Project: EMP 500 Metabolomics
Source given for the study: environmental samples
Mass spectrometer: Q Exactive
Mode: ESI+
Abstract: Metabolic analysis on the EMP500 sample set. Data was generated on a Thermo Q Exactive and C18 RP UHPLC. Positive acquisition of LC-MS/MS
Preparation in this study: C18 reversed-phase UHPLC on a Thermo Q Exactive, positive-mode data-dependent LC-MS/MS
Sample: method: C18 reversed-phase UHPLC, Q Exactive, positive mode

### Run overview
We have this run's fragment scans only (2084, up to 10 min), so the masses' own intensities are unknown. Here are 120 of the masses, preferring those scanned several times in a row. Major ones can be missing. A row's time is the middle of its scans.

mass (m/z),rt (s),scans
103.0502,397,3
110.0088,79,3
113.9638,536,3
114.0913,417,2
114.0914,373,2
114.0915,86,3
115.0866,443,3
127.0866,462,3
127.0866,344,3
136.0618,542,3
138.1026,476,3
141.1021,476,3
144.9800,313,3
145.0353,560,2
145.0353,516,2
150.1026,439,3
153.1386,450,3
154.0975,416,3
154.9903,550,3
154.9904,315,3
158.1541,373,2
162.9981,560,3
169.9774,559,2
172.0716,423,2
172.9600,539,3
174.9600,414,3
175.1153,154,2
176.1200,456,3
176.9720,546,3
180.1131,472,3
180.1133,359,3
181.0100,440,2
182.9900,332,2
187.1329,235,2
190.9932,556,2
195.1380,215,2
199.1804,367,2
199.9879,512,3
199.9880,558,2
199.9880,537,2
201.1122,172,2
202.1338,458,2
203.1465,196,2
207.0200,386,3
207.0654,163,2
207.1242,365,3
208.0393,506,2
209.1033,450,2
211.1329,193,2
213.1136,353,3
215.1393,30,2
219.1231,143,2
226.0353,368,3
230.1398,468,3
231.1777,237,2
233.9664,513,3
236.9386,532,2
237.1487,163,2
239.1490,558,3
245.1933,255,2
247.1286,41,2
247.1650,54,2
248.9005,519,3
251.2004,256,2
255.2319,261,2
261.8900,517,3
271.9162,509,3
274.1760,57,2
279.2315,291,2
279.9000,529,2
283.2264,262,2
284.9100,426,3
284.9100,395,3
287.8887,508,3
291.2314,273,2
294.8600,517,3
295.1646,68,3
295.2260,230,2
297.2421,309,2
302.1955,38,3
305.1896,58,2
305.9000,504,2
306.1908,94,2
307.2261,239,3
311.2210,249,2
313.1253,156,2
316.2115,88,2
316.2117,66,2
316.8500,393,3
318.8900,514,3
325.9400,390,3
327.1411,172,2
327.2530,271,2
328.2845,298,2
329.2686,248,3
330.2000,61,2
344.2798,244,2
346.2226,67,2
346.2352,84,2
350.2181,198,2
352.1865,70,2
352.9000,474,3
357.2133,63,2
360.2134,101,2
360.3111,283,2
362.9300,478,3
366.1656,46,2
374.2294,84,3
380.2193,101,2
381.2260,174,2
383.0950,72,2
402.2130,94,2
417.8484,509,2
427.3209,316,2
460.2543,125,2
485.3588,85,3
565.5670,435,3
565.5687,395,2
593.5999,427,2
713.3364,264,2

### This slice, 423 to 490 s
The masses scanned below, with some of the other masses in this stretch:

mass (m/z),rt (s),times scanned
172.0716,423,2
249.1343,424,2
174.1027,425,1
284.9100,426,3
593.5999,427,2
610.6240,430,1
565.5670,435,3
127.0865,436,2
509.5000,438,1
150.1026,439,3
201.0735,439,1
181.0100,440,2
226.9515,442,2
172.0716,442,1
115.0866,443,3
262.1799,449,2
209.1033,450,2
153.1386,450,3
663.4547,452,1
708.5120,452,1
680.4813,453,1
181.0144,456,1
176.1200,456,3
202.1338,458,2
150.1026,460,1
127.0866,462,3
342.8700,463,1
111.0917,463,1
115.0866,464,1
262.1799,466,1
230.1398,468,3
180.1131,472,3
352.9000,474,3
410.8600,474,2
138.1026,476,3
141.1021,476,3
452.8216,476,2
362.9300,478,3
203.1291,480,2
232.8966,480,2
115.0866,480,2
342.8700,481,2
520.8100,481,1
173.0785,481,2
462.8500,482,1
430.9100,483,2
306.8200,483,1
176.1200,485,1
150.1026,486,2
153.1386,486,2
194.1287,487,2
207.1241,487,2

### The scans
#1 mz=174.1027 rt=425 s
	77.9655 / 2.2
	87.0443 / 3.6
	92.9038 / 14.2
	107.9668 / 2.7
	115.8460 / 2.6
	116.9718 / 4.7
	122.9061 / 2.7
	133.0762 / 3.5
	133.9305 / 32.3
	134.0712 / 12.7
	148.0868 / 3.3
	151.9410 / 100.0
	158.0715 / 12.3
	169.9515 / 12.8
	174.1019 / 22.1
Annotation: Best ion formula, uncertain: C10H12N3+. The call may need more than this one scan. Some main peaks are unassigned, so the spectrum may be mixed.

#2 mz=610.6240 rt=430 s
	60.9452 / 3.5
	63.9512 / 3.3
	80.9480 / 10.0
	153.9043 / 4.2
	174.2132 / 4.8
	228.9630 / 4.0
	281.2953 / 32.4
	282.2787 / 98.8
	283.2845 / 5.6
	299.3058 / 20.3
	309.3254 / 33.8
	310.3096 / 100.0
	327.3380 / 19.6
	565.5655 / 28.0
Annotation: Composition C38H80N3O2+; not identified further. This ion alone may not settle the call.
Peak formulas, by exact mass:
  281.2953 C18H37N2+
  282.2787 C18H36NO+
  299.3058 C18H39N2O+
  309.3254 C20H41N2+
  310.3096 C20H40NO+
  327.3380 C20H43N2O+
  565.5655 C36H73N2O2+ (loss of C2H7N)

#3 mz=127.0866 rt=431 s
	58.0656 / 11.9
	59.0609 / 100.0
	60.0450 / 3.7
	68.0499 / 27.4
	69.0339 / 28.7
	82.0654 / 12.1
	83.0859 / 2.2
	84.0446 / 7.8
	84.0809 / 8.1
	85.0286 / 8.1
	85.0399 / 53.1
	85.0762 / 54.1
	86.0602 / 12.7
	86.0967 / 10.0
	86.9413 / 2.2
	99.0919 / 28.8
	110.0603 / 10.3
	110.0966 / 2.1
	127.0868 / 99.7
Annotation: Composition C6H11N2O+; not identified further.
Peak formulas, by exact mass:
  58.0656 C3H8N+ (loss of C3H3NO)
  59.0609 C2H7N2+ (loss of C4H4O)
  68.0499 C4H6N+ (loss of C2H5NO)
  69.0339 C4H5O+ (loss of C2H6N2)
  82.0654 C5H8N+ (loss of CH3NO)
  84.0446 C4H6NO+ (loss of C2H5N)
  84.0809 C5H10N+ (loss of HNCO)
  85.0399 C3H5N2O+ (loss of C3H6)
  85.0762 C4H9N2+ (loss of C2H2O)
  86.0602 C4H8NO+ (loss of C2H3N)
  99.0919 C5H11N2+ (loss of CO)
  110.0603 C6H8NO+ (loss of NH3)
  127.0868 C6H11N2O+ (precursor)

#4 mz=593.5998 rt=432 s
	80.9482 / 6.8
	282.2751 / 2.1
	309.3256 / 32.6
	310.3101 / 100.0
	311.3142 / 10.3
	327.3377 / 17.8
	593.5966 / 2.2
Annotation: [M+H]+ of C38H76N2O2; probably CCCCCCCCCCCCCCCCCC(=O)NCCNC(=O)CCCCCCCCCCCCCCCCC or a near isomer. Likely class: Fatty Acyls.
Peak formulas, by exact mass:
  309.3256 C20H41N2+
  310.3101 C20H40NO+
  327.3377 C20H43N2O+
  593.5966 C38H77N2O2+ (precursor)

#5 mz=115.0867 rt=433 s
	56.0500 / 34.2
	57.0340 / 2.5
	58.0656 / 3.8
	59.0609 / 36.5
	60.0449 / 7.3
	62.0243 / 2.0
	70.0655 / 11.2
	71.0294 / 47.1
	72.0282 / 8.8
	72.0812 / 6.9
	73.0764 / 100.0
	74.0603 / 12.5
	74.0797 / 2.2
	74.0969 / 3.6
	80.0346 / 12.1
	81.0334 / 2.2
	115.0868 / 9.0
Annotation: C5H11N2O+; most likely C5H10N2O as [M+H]+. No structure assigned.
Candidates for C5H10N2O [M+H]+, with the chance of each:
  N-(1-aminopropylidene)acetamide, CCC(N)=NC(C)=O, p=0.11
  N-ethanimidoyl-N-methylacetamide, CC(=N)N(C)C(C)=O, p=0.05
  other, p=0.84
Peak formulas, by exact mass:
  56.0500 C3H6N+ (loss of C2H5NO)
  59.0609 C2H7N2+ (loss of C3H4O)
  60.0449 C2H6NO+ (loss of C3H5N)
  70.0655 C4H8N+ (loss of CH3NO)
  72.0812 C4H10N+ (loss of HNCO)
  73.0764 C3H9N2+ (loss of C2H2O)
  74.0603 C3H8NO+ (loss of C2H3N)
  115.0868 C5H11N2O+ (precursor)

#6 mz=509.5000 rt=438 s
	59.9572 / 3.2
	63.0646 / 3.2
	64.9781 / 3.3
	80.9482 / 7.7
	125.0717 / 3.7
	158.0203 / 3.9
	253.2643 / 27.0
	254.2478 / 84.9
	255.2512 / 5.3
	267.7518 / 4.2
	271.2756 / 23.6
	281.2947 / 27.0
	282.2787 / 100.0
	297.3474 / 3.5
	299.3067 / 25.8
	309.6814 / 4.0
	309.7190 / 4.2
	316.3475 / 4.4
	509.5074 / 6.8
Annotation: C32H65N2O2+; most likely C32H64N2O2 as [M+H]+. No structure assigned. Likely class: Fatty Acyls.
Candidates for C32H64N2O2 [M+H]+, with the chance of each:
  N-[2-(tetradecanoylamino)ethyl]hexadecanamide, CCCCCCCCCCCCCCCC(=O)NCCNC(=O)CCCCCCCCCCCCC, p=0.50
  other, p=0.50
Peak formulas, by exact mass:
  253.2643 C16H33N2+
  254.2478 C16H32NO+
  271.2756 C16H35N2O+
  281.2947 C18H37N2+
  282.2787 C18H36NO+
  299.3067 C18H39N2O+
  509.5074 C32H65N2O2+ (precursor)

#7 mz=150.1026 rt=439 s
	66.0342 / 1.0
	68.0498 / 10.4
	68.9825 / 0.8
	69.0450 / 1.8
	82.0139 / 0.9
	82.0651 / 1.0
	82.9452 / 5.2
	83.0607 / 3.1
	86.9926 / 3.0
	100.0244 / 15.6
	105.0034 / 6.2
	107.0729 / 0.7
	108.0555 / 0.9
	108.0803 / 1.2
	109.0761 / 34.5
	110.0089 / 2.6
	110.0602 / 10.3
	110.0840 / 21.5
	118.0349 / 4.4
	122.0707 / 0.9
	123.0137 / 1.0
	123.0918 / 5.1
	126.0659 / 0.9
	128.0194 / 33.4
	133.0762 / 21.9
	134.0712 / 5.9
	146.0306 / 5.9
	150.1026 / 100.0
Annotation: Composition C8H12N3+; not identified further.
Peak formulas, by exact mass:
  68.0498 C4H6N+ (loss of C4H6N2)
  69.0450 C3H5N2+ (loss of C5H7N)
  83.0607 C4H7N2+ (loss of C4H5N)
  109.0761 C6H9N2+ (loss of C2H3N)
  123.0918 C7H11N2+ (loss of HCN)
  133.0762 C8H9N2+ (loss of NH3)
  134.0712 C7H8N3+ (loss of CH4)
  150.1026 C8H12N3+ (precursor)

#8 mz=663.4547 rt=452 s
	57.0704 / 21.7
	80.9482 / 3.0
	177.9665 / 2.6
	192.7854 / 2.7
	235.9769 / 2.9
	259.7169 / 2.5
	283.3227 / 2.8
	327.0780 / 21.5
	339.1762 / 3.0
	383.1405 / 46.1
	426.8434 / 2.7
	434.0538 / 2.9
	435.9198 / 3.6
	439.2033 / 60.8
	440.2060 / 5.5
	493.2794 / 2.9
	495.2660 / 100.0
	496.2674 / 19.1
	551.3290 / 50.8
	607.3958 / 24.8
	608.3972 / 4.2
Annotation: C42H63O4P, [M+H]+: Tris(2,4-di-tert-butylphenyl)phosphate or an isomer (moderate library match). c1(C(C)(C)C)ccc(OP(=O)(Oc2ccc(C(C)(C)C)cc2C(C)(C)C)Oc2ccc(C(C)(C)C)cc2C(C)(C)C)c(C(C)(C)C)c1. Belongs to Organic acids and derivatives / Organic phosphoric acids and derivatives.
Peak formulas, by exact mass:
  327.0780 C18H16O4P+
  383.1405 C22H24O4P+
  439.2033 C26H32O4P+
  495.2660 C30H40O4P+
  551.3290 C34H48O4P+
  607.3958 C38H56O4P+ (loss of C4H8)

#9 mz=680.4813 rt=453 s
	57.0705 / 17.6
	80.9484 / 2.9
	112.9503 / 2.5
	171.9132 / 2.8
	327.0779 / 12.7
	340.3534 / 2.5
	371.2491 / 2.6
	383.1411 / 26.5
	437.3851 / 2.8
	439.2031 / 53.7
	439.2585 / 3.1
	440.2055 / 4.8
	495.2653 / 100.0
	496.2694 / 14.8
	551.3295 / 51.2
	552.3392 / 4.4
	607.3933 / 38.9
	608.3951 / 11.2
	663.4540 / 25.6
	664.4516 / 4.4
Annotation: Comes out with scan 8, and the two masses fit one molecule, C42H63O4P, as [M+H]+ there and [M+NH4]+ here. [M+NH4]+ of C42H63O4P, probably Tris(2,4-di-tert-butylphenyl)phosphate, CC(C)(C)c1ccc(OP(=O)(Oc2ccc(C(C)(C)C)cc2C(C)(C)C)Oc2ccc(C(C)(C)C)cc2C(C)(C)C)c(C(C)(C)C)c1. Likely class: Organic phosphoric acids and derivatives.
Candidates for C42H63O4P [M+NH4]+, with the chance of each:
  Tris(2,4-di-tert-butylphenyl)phosphate, CC(C)(C)c1ccc(OP(=O)(Oc2ccc(C(C)(C)C)cc2C(C)(C)C)Oc2ccc(C(C)(C)C)cc2C(C)(C)C)c(C(C)(C)C)c1, p=0.86
  other, p=0.14
Peak formulas, by exact mass:
  57.0705 C4H9+ (*C(C)(C)C)
  327.0779 C18H16O4P+
  383.1411 C22H24O4P+
  439.2031 C26H32O4P+
  495.2653 C30H40O4P+
  551.3295 C34H48O4P+
  607.3933 C38H56O4P+ (loss of C4H11N)
  663.4540 C42H64O4P+ (loss of NH3)
  664.4516 C41H63NO4P+ (loss of CH4)

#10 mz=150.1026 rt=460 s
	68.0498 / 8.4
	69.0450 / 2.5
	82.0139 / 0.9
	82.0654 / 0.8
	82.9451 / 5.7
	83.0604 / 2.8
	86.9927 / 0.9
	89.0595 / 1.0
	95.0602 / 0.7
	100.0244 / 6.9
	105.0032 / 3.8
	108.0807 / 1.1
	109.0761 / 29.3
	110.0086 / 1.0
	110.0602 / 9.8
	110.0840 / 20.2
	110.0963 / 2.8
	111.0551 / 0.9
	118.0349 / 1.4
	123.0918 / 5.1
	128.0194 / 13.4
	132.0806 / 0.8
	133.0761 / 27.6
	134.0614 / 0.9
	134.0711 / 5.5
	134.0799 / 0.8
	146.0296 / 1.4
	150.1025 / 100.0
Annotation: Composition C8H12N3+; not identified further.
Peak formulas, by exact mass:
  68.0498 C4H6N+ (loss of C4H6N2)
  69.0450 C3H5N2+ (loss of C5H7N)
  83.0604 C4H7N2+ (loss of C4H5N)
  109.0761 C6H9N2+ (loss of C2H3N)
  110.0963 C7H12N+ (loss of CN2)
  123.0918 C7H11N2+ (loss of HCN)
  133.0761 C8H9N2+ (loss of NH3)
  134.0711 C7H8N3+ (loss of CH4)
  150.1025 C8H12N3+ (precursor)

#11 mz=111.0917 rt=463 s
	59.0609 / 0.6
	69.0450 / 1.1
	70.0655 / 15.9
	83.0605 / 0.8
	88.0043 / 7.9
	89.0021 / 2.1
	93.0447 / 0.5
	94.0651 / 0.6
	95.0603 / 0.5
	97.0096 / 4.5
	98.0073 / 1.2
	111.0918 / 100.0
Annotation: Composition C6H11N2+; not identified further.
Peak formulas, by exact mass:
  69.0450 C3H5N2+ (loss of C3H6)
  70.0655 C4H8N+ (loss of C2H3N)
  83.0605 C4H7N2+ (loss of C2H4)
  111.0918 C6H11N2+ (precursor)

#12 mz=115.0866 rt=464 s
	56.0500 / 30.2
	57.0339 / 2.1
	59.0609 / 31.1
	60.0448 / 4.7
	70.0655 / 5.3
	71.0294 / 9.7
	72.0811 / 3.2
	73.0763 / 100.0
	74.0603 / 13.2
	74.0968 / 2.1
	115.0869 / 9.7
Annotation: C5H11N2O+; most likely C5H10N2O as [M+H]+. No structure assigned.
Candidates for C5H10N2O [M+H]+, with the chance of each:
  N-(1-aminopropylidene)acetamide, CCC(N)=NC(C)=O, p=0.11
  N-ethanimidoyl-N-methylacetamide, CC(=N)N(C)C(C)=O, p=0.05
  other, p=0.84
Peak formulas, by exact mass:
  56.0500 C3H6N+ (loss of C2H5NO)
  59.0609 C2H7N2+ (loss of C3H4O)
  60.0448 C2H6NO+ (loss of C3H5N)
  70.0655 C4H8N+ (loss of CH3NO)
  73.0763 C3H9N2+ (loss of C2H2O)
  74.0603 C3H8NO+ (loss of C2H3N)
  115.0869 C5H11N2O+ (precursor)

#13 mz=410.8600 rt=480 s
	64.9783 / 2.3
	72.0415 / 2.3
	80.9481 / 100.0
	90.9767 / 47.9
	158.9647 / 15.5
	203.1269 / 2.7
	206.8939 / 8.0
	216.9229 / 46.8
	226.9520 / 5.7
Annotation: Likely inorganic or metal-containing ion.

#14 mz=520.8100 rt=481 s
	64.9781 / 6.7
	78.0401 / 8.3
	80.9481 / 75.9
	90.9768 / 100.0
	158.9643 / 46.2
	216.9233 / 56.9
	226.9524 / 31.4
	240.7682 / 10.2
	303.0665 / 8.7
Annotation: Likely inorganic or metal-containing ion.

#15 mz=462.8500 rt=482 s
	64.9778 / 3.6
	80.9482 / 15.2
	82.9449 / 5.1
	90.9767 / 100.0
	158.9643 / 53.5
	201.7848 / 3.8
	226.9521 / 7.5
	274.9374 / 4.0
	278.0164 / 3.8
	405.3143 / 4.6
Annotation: Likely salt cluster ion: C4H8O10Cl2Na6K+.

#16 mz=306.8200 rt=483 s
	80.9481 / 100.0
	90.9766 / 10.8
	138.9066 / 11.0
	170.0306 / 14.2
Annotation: Likely inorganic or metal-containing ion.

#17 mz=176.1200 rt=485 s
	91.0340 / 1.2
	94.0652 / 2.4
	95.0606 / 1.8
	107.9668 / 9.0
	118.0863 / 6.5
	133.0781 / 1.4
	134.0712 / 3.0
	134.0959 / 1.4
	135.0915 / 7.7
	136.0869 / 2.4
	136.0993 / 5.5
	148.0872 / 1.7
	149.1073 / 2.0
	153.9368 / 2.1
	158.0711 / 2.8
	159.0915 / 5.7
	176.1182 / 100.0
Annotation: Best ion formula, uncertain: C10H14N3+.
Peak formulas, by exact mass:
  94.0652 C6H8N+ (loss of C4H6N2)
  95.0606 C5H7N2+ (loss of C5H7N)
  134.0712 C7H8N3+ (loss of C3H6)
  134.0959 C9H12N+ (loss of CH2N2)
  135.0915 C8H11N2+ (loss of C2H3N)
  136.0869 C7H10N3+ (loss of C3H4)
  136.0993 C8H12N2+•
  148.0872 C8H10N3+ (loss of C2H4)
  149.1073 C9H13N2+ (loss of HCN)
  159.0915 C10H11N2+ (loss of NH3)
  176.1182 C10H14N3+ (precursor)

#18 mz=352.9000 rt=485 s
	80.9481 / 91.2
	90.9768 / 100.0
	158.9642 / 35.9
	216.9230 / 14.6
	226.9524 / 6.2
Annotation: Likely inorganic or metal-containing ion.

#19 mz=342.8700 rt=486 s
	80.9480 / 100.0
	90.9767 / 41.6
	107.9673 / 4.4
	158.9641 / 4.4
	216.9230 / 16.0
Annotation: Likely inorganic or metal-containing ion.

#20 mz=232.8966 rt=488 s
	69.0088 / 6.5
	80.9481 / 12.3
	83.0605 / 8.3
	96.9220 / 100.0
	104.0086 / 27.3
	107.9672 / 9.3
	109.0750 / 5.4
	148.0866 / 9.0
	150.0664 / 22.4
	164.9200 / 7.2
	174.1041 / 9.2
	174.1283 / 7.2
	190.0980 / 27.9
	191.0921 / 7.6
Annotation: Likely salt cluster ion: C2O2ClF3Na2K+.

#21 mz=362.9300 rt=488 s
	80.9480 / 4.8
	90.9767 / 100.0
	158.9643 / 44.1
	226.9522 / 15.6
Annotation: Likely salt cluster ion.

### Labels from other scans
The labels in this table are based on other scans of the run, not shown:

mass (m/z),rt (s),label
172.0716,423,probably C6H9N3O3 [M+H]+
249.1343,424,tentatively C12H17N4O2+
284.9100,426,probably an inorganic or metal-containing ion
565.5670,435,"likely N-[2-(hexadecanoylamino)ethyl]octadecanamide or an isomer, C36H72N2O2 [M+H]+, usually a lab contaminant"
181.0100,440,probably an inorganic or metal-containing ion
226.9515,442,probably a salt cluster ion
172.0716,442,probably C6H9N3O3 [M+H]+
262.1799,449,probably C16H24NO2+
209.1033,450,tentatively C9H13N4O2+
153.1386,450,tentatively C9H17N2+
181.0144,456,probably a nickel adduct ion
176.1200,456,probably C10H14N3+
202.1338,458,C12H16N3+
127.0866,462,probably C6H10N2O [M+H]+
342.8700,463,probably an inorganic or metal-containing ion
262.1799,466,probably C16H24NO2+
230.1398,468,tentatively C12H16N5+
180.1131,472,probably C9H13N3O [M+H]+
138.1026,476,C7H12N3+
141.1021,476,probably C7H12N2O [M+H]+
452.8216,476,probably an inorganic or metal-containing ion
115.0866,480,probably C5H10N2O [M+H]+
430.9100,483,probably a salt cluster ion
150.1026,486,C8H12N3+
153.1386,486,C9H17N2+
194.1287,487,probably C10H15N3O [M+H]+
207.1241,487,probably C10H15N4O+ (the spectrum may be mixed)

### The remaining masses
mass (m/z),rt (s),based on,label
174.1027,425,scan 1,tentatively C10H12N3+ (the spectrum may be mixed)
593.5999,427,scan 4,"likely CCCCCCCCCCCCCCCCCC(=O)NCCNC(=O)CCCCCCCCCCCCCCCCC or an isomer, C38H76N2O2 [M+H]+, usually a lab contaminant"
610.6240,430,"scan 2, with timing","probably [M+NH4]+ of the molecule that gives 593.5999 (C38H76N2O2), usually a lab contaminant"
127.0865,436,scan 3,C6H11N2O+
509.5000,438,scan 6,probably C32H64N2O2 [M+H]+
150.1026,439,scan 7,C8H12N3+
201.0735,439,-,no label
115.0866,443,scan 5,probably C5H10N2O [M+H]+
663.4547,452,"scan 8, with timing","probably [M+H]+ of the molecule that gives 680.4813 (likely Tris(2,4-di-tert-butylphenyl)phosphate), usually a lab contaminant"
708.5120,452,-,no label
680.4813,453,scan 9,"likely Tris(2,4-di-tert-butylphenyl)phosphate, C42H63O4P [M+NH4]+, usually a lab contaminant"
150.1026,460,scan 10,C8H12N3+
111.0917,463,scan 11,C6H11N2+
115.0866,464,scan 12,probably C5H10N2O [M+H]+
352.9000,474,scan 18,probably an inorganic or metal-containing ion
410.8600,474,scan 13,probably an inorganic or metal-containing ion
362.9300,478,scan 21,probably a salt cluster ion
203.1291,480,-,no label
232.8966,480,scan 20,probably a salt cluster ion
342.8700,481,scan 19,probably an inorganic or metal-containing ion
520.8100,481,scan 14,probably an inorganic or metal-containing ion
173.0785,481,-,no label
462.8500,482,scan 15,probably a salt cluster ion
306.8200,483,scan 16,probably an inorganic or metal-containing ion
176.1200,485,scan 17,tentatively C10H14N3+

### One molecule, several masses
- At 427 s, 2 masses probably come from one molecule, likely CCCCCCCCCCCCCCCCCC(=O)NCCNC(=O)CCCCCCCCCCCCCCCCC or an isomer (C38H76N2O2), usually a lab contaminant: 593.5999 [M+H]+ and 610.6240 [M+NH4]+.
- At 453 s, 2 masses probably come from one molecule, likely Tris(2,4-di-tert-butylphenyl)phosphate (C42H63O4P), usually a lab contaminant: 680.4813 [M+NH4]+ and 663.4547 [M+H]+.